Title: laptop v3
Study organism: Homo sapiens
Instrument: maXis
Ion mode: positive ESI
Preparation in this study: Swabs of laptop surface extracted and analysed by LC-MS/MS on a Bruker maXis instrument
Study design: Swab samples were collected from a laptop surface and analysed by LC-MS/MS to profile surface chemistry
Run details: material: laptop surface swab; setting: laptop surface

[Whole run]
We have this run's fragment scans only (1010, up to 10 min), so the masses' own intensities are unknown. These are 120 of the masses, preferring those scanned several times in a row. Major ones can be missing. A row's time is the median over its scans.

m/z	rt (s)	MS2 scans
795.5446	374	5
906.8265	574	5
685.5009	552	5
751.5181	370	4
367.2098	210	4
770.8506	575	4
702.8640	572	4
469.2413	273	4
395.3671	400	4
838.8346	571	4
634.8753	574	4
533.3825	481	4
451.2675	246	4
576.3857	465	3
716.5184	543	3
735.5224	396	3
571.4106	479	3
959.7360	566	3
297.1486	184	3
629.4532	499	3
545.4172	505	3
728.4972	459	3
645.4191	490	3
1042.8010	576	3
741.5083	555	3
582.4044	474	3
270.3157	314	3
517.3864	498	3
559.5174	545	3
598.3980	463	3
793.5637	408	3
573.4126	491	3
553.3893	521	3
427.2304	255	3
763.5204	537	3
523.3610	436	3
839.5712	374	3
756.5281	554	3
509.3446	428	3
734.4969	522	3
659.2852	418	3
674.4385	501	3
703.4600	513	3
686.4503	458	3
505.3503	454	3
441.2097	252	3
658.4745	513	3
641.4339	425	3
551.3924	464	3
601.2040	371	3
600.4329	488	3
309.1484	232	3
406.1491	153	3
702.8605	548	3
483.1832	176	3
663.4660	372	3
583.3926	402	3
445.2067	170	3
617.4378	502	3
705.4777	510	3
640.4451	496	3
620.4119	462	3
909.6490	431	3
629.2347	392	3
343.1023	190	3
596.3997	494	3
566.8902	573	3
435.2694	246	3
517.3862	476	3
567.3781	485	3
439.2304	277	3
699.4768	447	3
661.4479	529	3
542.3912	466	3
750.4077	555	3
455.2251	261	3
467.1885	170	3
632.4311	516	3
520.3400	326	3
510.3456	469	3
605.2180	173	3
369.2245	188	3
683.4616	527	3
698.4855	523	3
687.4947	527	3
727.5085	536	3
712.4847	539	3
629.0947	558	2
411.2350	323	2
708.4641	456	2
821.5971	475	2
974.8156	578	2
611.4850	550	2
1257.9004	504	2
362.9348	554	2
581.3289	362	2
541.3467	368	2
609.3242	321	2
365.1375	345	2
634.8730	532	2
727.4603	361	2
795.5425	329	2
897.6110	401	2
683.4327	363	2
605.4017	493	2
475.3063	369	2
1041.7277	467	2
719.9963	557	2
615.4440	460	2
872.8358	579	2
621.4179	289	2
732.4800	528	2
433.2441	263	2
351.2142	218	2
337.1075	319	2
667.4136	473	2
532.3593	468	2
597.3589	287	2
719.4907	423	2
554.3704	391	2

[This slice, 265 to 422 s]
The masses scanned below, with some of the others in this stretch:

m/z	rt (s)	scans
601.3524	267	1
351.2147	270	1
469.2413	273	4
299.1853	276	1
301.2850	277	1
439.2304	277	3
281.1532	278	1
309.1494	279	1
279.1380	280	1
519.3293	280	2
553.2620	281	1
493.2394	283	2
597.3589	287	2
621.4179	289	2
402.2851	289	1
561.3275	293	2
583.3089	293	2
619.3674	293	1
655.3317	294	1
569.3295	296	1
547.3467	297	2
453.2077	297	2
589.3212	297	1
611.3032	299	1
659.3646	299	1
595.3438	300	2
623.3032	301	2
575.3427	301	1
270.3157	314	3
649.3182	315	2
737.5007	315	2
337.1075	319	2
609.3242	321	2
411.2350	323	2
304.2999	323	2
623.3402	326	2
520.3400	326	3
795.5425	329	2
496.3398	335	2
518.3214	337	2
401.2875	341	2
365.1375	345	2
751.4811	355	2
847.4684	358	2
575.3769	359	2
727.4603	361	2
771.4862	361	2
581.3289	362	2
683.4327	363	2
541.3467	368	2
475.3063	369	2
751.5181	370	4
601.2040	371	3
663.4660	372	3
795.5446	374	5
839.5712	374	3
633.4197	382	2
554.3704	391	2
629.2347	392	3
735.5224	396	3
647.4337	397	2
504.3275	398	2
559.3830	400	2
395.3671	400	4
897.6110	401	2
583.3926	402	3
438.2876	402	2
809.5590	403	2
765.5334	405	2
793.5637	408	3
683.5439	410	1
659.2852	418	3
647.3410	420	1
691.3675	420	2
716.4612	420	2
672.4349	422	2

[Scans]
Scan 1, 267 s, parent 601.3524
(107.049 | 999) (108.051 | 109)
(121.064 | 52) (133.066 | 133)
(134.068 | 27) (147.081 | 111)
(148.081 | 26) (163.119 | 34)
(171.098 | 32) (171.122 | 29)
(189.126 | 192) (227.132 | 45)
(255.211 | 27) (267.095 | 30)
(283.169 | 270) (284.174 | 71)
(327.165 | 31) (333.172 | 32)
Tentative composition C38H49O6+. This scan alone may not settle the call.

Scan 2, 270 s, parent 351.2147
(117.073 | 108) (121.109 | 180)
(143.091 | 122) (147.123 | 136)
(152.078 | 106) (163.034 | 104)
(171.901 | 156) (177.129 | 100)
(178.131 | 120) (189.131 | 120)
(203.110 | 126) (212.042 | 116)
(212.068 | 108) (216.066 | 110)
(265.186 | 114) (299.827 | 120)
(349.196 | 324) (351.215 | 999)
Tentative composition C20H31O5+. This scan alone may not settle the call. Some main peaks are unassigned, so the spectrum may be mixed.

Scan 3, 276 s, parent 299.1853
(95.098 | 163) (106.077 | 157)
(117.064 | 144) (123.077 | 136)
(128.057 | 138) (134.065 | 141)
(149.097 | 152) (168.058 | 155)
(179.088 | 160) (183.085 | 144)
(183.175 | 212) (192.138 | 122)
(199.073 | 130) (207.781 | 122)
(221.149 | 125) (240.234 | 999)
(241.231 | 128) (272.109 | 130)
Tentative composition C16H27O5+. Some main peaks are unassigned, so the spectrum may be mixed.

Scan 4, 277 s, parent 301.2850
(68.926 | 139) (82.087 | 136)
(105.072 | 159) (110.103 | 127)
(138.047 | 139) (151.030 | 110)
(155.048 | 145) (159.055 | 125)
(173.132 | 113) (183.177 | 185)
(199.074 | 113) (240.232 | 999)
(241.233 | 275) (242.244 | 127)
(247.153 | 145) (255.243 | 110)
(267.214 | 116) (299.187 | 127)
Assigned product ions: 255.243 C15H31N2O+, 240.232 C15H30NO+. Tentative composition C17H37N2O2+. Some main peaks are unassigned, so the spectrum may be mixed.

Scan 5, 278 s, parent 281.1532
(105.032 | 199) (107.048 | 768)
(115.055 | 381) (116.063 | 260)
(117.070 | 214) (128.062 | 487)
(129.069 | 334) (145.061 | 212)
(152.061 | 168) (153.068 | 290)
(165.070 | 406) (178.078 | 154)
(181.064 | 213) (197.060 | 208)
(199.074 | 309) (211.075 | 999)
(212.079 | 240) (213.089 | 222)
Assigned product ions: 211.075 C14H11O2+, 165.070 C13H9+, 107.048 C7H7O+. Ion C19H21O2+, likely [M+H]+ of C19H20O2; structure open.
Ranked candidates for C19H20O2 [M+H]+: Oc1ccc2cc1Oc1ccc(cc1)CCCC=CCC2 15%; 4-O-Methylhonokiol, C=CCc1ccc(O)c(-c2ccc(OC)c(CC=C)c2)c1 3%; not listed 82%

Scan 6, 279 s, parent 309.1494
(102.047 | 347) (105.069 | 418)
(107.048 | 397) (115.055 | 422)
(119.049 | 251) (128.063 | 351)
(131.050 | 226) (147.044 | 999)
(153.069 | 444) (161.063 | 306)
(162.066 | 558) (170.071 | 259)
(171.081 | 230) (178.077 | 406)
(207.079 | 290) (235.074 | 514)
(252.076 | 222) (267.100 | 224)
Tentative composition C20H21O3+.

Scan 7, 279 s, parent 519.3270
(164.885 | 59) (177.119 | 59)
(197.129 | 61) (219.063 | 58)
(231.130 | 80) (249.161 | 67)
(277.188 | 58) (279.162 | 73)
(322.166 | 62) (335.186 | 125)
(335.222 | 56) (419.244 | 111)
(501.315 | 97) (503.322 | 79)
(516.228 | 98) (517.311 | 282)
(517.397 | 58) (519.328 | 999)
Tentative composition C28H48NaO7+. This scan alone may not settle the call.

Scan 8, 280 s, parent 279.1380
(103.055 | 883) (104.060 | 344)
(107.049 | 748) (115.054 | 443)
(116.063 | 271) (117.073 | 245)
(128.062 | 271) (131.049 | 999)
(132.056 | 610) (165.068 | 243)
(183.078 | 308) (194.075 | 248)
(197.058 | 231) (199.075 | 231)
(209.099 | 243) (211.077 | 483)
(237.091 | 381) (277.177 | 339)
Assigned product ions: 237.091 C16H13O2+, 211.077 C14H11O2+, 131.049 C9H7O+, 115.054 C9H7+, 107.049 C7H7O+, 103.055 C8H7+. Tentative composition C19H19O2+.

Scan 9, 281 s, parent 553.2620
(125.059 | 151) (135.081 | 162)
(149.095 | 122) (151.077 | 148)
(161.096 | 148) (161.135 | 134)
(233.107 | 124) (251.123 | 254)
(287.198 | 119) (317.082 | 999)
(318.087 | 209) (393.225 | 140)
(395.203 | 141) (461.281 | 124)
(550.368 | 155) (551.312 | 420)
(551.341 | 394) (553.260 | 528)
Fragment formulas: 317.082 C11H18NaO9+, 135.081 C9H11O+. Tentative composition C26H42NaO11+.

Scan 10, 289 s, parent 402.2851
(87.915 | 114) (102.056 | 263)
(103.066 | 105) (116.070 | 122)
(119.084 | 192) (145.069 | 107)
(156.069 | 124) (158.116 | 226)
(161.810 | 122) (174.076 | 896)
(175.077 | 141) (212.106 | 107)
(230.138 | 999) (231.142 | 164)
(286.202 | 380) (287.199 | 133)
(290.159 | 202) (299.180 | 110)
Fragments: 290.159 C13H24NO6+, 287.199 C19H27O2+, 286.202 C15H28NO4+, 230.138 C11H20NO4+, 174.076 C7H12NO4+, 119.084 C9H11+. Tentative composition C21H40NO6+.

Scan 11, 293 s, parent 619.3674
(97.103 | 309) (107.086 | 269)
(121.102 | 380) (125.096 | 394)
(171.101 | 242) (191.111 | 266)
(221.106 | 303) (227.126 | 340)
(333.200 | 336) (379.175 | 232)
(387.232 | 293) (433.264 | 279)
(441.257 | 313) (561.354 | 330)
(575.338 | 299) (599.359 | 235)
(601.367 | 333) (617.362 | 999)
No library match. No confident formula. Neutral losses: HF to 599.359. By mass alone: 107.086 C8H11+.

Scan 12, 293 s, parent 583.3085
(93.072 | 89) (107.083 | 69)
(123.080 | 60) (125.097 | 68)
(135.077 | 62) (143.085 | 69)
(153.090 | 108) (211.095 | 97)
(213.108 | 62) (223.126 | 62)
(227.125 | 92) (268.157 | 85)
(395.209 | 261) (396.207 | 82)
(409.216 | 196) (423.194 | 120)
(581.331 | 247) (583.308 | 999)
Tentative composition C28H48NaO11+. This ion alone may not settle the call.

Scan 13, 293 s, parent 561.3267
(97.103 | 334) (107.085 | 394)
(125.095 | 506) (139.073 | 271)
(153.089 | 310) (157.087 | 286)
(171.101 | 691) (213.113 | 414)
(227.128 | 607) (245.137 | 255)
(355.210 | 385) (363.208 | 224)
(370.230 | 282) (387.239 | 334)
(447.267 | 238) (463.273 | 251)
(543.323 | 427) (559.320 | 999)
Tentative composition C28H49O11+. This scan alone may not settle the call.

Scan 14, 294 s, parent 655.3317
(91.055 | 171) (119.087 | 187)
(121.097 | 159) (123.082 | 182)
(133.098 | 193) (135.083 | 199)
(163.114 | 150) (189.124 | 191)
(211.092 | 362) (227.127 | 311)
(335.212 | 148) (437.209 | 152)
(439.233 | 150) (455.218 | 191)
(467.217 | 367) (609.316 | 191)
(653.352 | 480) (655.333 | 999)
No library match. No confident formula. By mass alone: 121.097 C4H13N2O2+, 91.055 C7H7+. Possible markers: 91.055 (benzyl or tropylium).

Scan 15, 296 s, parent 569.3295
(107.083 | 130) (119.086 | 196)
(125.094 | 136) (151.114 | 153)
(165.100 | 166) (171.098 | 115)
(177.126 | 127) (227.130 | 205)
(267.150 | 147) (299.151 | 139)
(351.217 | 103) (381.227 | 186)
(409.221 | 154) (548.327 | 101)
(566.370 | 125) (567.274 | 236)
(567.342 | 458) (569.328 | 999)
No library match. No confident formula. By mass alone: 119.086 C9H11+.

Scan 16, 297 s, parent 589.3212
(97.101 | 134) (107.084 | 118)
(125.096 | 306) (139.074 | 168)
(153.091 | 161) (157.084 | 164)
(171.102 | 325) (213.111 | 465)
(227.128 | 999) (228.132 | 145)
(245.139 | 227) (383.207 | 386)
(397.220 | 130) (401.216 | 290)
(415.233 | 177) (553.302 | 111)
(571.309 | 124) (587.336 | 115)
Tentative composition C29H49O12+.

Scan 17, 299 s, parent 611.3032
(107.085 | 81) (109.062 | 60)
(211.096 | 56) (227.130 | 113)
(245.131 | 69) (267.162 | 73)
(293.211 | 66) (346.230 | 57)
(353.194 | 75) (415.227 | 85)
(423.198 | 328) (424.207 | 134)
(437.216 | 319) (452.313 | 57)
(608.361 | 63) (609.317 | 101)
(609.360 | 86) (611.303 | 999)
Tentative composition C29H48NaO12+.

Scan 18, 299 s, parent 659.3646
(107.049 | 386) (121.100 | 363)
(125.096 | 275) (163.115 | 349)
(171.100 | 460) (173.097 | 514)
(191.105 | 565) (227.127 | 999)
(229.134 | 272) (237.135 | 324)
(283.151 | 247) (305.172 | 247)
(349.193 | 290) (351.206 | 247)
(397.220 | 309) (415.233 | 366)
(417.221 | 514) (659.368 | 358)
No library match. No confident formula. By mass alone: 121.100 C9H13+.

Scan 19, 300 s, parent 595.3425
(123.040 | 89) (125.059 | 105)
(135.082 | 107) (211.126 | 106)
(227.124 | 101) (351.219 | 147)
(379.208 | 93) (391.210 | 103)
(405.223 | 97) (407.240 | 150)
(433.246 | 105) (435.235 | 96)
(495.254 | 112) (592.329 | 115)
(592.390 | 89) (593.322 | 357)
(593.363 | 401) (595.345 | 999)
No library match. No confident formula.

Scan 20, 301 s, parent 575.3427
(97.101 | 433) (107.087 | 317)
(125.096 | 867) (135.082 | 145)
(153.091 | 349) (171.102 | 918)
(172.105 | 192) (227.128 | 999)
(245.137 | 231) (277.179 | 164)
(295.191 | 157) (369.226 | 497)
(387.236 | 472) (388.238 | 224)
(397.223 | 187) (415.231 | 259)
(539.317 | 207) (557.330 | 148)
Tentative composition C29H51O11+.

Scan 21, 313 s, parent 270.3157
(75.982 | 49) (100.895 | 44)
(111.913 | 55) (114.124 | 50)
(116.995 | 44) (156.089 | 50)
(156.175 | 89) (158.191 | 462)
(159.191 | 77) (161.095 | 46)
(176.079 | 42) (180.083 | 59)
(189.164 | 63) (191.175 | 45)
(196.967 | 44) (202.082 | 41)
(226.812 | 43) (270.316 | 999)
Ion formula C18H40N+; adduct and structure open. Likely class: Organonitrogen compounds.

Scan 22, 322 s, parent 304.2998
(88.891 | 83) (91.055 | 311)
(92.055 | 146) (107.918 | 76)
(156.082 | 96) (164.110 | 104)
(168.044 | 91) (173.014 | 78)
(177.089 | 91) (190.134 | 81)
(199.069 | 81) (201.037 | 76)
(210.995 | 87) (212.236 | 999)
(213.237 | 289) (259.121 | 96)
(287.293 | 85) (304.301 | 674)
Assigned ions: 212.236 C14H30N+, 91.055 C7H7+. Ion formula C21H38N+; adduct and structure open. Likely class: Benzene and substituted derivatives.

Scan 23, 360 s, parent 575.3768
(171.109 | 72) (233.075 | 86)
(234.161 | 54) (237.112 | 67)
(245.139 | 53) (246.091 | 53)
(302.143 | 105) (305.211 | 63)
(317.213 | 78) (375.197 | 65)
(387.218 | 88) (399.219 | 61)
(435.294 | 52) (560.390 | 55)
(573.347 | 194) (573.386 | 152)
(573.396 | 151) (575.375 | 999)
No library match. No confident formula.

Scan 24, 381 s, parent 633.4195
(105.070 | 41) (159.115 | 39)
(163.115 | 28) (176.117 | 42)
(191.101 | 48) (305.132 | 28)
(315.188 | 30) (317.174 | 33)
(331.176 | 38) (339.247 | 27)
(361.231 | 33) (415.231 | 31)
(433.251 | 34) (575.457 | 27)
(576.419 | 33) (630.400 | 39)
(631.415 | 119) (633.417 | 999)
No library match. No confident formula. By mass alone: 105.070 C8H9+.

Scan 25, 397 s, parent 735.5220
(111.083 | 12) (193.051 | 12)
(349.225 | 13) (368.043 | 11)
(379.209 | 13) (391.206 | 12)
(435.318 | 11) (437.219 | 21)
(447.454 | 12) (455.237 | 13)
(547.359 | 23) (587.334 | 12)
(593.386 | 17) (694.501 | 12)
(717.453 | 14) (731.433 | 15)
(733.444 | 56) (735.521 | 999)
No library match. No confident formula.

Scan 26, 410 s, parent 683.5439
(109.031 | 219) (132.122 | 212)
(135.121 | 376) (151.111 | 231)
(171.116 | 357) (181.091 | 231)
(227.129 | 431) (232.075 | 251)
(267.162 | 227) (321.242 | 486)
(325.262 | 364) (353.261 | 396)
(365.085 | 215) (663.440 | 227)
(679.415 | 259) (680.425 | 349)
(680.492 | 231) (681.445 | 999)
Ion formula C38H76NaO8+; adduct and structure open. This scan alone may not settle the call. Some main peaks are unassigned, so the spectrum may be mixed.

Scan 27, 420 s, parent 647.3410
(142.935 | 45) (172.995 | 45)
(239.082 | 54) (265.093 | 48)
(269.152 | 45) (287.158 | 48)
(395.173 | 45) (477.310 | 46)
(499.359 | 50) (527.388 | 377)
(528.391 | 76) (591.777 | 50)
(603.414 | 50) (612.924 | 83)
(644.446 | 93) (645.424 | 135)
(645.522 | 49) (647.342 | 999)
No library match. No confident formula.

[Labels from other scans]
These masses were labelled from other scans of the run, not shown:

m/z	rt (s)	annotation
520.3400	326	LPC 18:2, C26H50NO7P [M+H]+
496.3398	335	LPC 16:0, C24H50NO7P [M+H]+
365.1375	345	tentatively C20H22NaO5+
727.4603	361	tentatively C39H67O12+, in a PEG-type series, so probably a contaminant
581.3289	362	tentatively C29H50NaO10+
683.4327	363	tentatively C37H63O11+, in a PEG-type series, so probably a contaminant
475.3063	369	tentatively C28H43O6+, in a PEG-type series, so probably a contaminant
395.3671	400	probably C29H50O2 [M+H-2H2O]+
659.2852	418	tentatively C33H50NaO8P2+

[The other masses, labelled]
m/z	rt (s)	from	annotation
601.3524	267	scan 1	tentatively C38H49O6+
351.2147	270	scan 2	tentatively C20H31O5+ (the spectrum may be mixed)
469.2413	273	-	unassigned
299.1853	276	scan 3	tentatively C16H27O5+ (the spectrum may be mixed)
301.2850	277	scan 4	tentatively C17H37N2O2+ (the spectrum may be mixed)
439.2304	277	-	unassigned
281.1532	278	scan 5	probably C19H20O2 [M+H]+
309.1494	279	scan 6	tentatively C20H21O3+
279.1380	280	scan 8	tentatively C19H19O2+
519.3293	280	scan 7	tentatively C28H48NaO7+
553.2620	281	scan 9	tentatively C26H42NaO11+
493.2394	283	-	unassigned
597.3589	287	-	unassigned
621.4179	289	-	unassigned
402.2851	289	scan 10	tentatively C21H40NO6+
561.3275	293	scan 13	tentatively C28H49O11+
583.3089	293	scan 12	tentatively C28H48NaO11+
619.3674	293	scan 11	unassigned
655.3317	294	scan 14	unassigned
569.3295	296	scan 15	unassigned
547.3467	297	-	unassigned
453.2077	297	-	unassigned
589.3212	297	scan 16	tentatively C29H49O12+
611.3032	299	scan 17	tentatively C29H48NaO12+
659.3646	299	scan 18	unassigned
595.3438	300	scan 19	unassigned
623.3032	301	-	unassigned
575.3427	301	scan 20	tentatively C29H51O11+
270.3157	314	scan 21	C18H40N+
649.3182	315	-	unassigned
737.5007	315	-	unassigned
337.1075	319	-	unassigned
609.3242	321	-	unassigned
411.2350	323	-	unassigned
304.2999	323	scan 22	C21H38N+
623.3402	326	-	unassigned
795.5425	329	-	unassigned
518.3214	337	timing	probably [M+Na]+ of the molecule that gives 496.3398 (LPC 16:0)
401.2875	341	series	likely an ethoxylated polymer, in a series with steps of C2H4O
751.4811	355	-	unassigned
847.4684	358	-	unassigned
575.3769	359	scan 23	unassigned
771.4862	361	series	likely an ethoxylated polymer, in a series with steps of C2H4O
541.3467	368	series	likely an ethoxylated polymer, in a series with steps of C2H4O
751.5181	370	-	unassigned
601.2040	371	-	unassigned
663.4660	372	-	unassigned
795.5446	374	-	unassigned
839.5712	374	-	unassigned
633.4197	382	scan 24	unassigned
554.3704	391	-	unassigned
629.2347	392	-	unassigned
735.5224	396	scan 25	unassigned
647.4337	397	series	likely an ethoxylated polymer, in a series with steps of C2H4O
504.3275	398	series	likely an ethoxylated polymer, in a series with steps of C2H4O
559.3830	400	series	likely an ethoxylated polymer, in a series with steps of C2H4O
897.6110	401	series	likely an ethoxylated polymer, in a series with steps of C2H4O
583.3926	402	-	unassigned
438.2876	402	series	likely an ethoxylated polymer, in a series with steps of C2H4O
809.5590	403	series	likely an ethoxylated polymer, in a series with steps of C2H4O
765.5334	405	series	likely an ethoxylated polymer, in a series with steps of C2H4O
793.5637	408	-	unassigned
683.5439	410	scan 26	probably C38H76NaO8+ (the spectrum may be mixed)
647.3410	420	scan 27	unassigned
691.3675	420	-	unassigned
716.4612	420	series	likely an ethoxylated polymer, in a series with steps of C2H4O
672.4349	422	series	likely an ethoxylated polymer, in a series with steps of C2H4O

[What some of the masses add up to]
- At 335 s, 2 masses probably come from one molecule, LPC 16:0 (C24H50NO7P): 496.3398 [M+H]+ and 518.3214 [M+Na]+.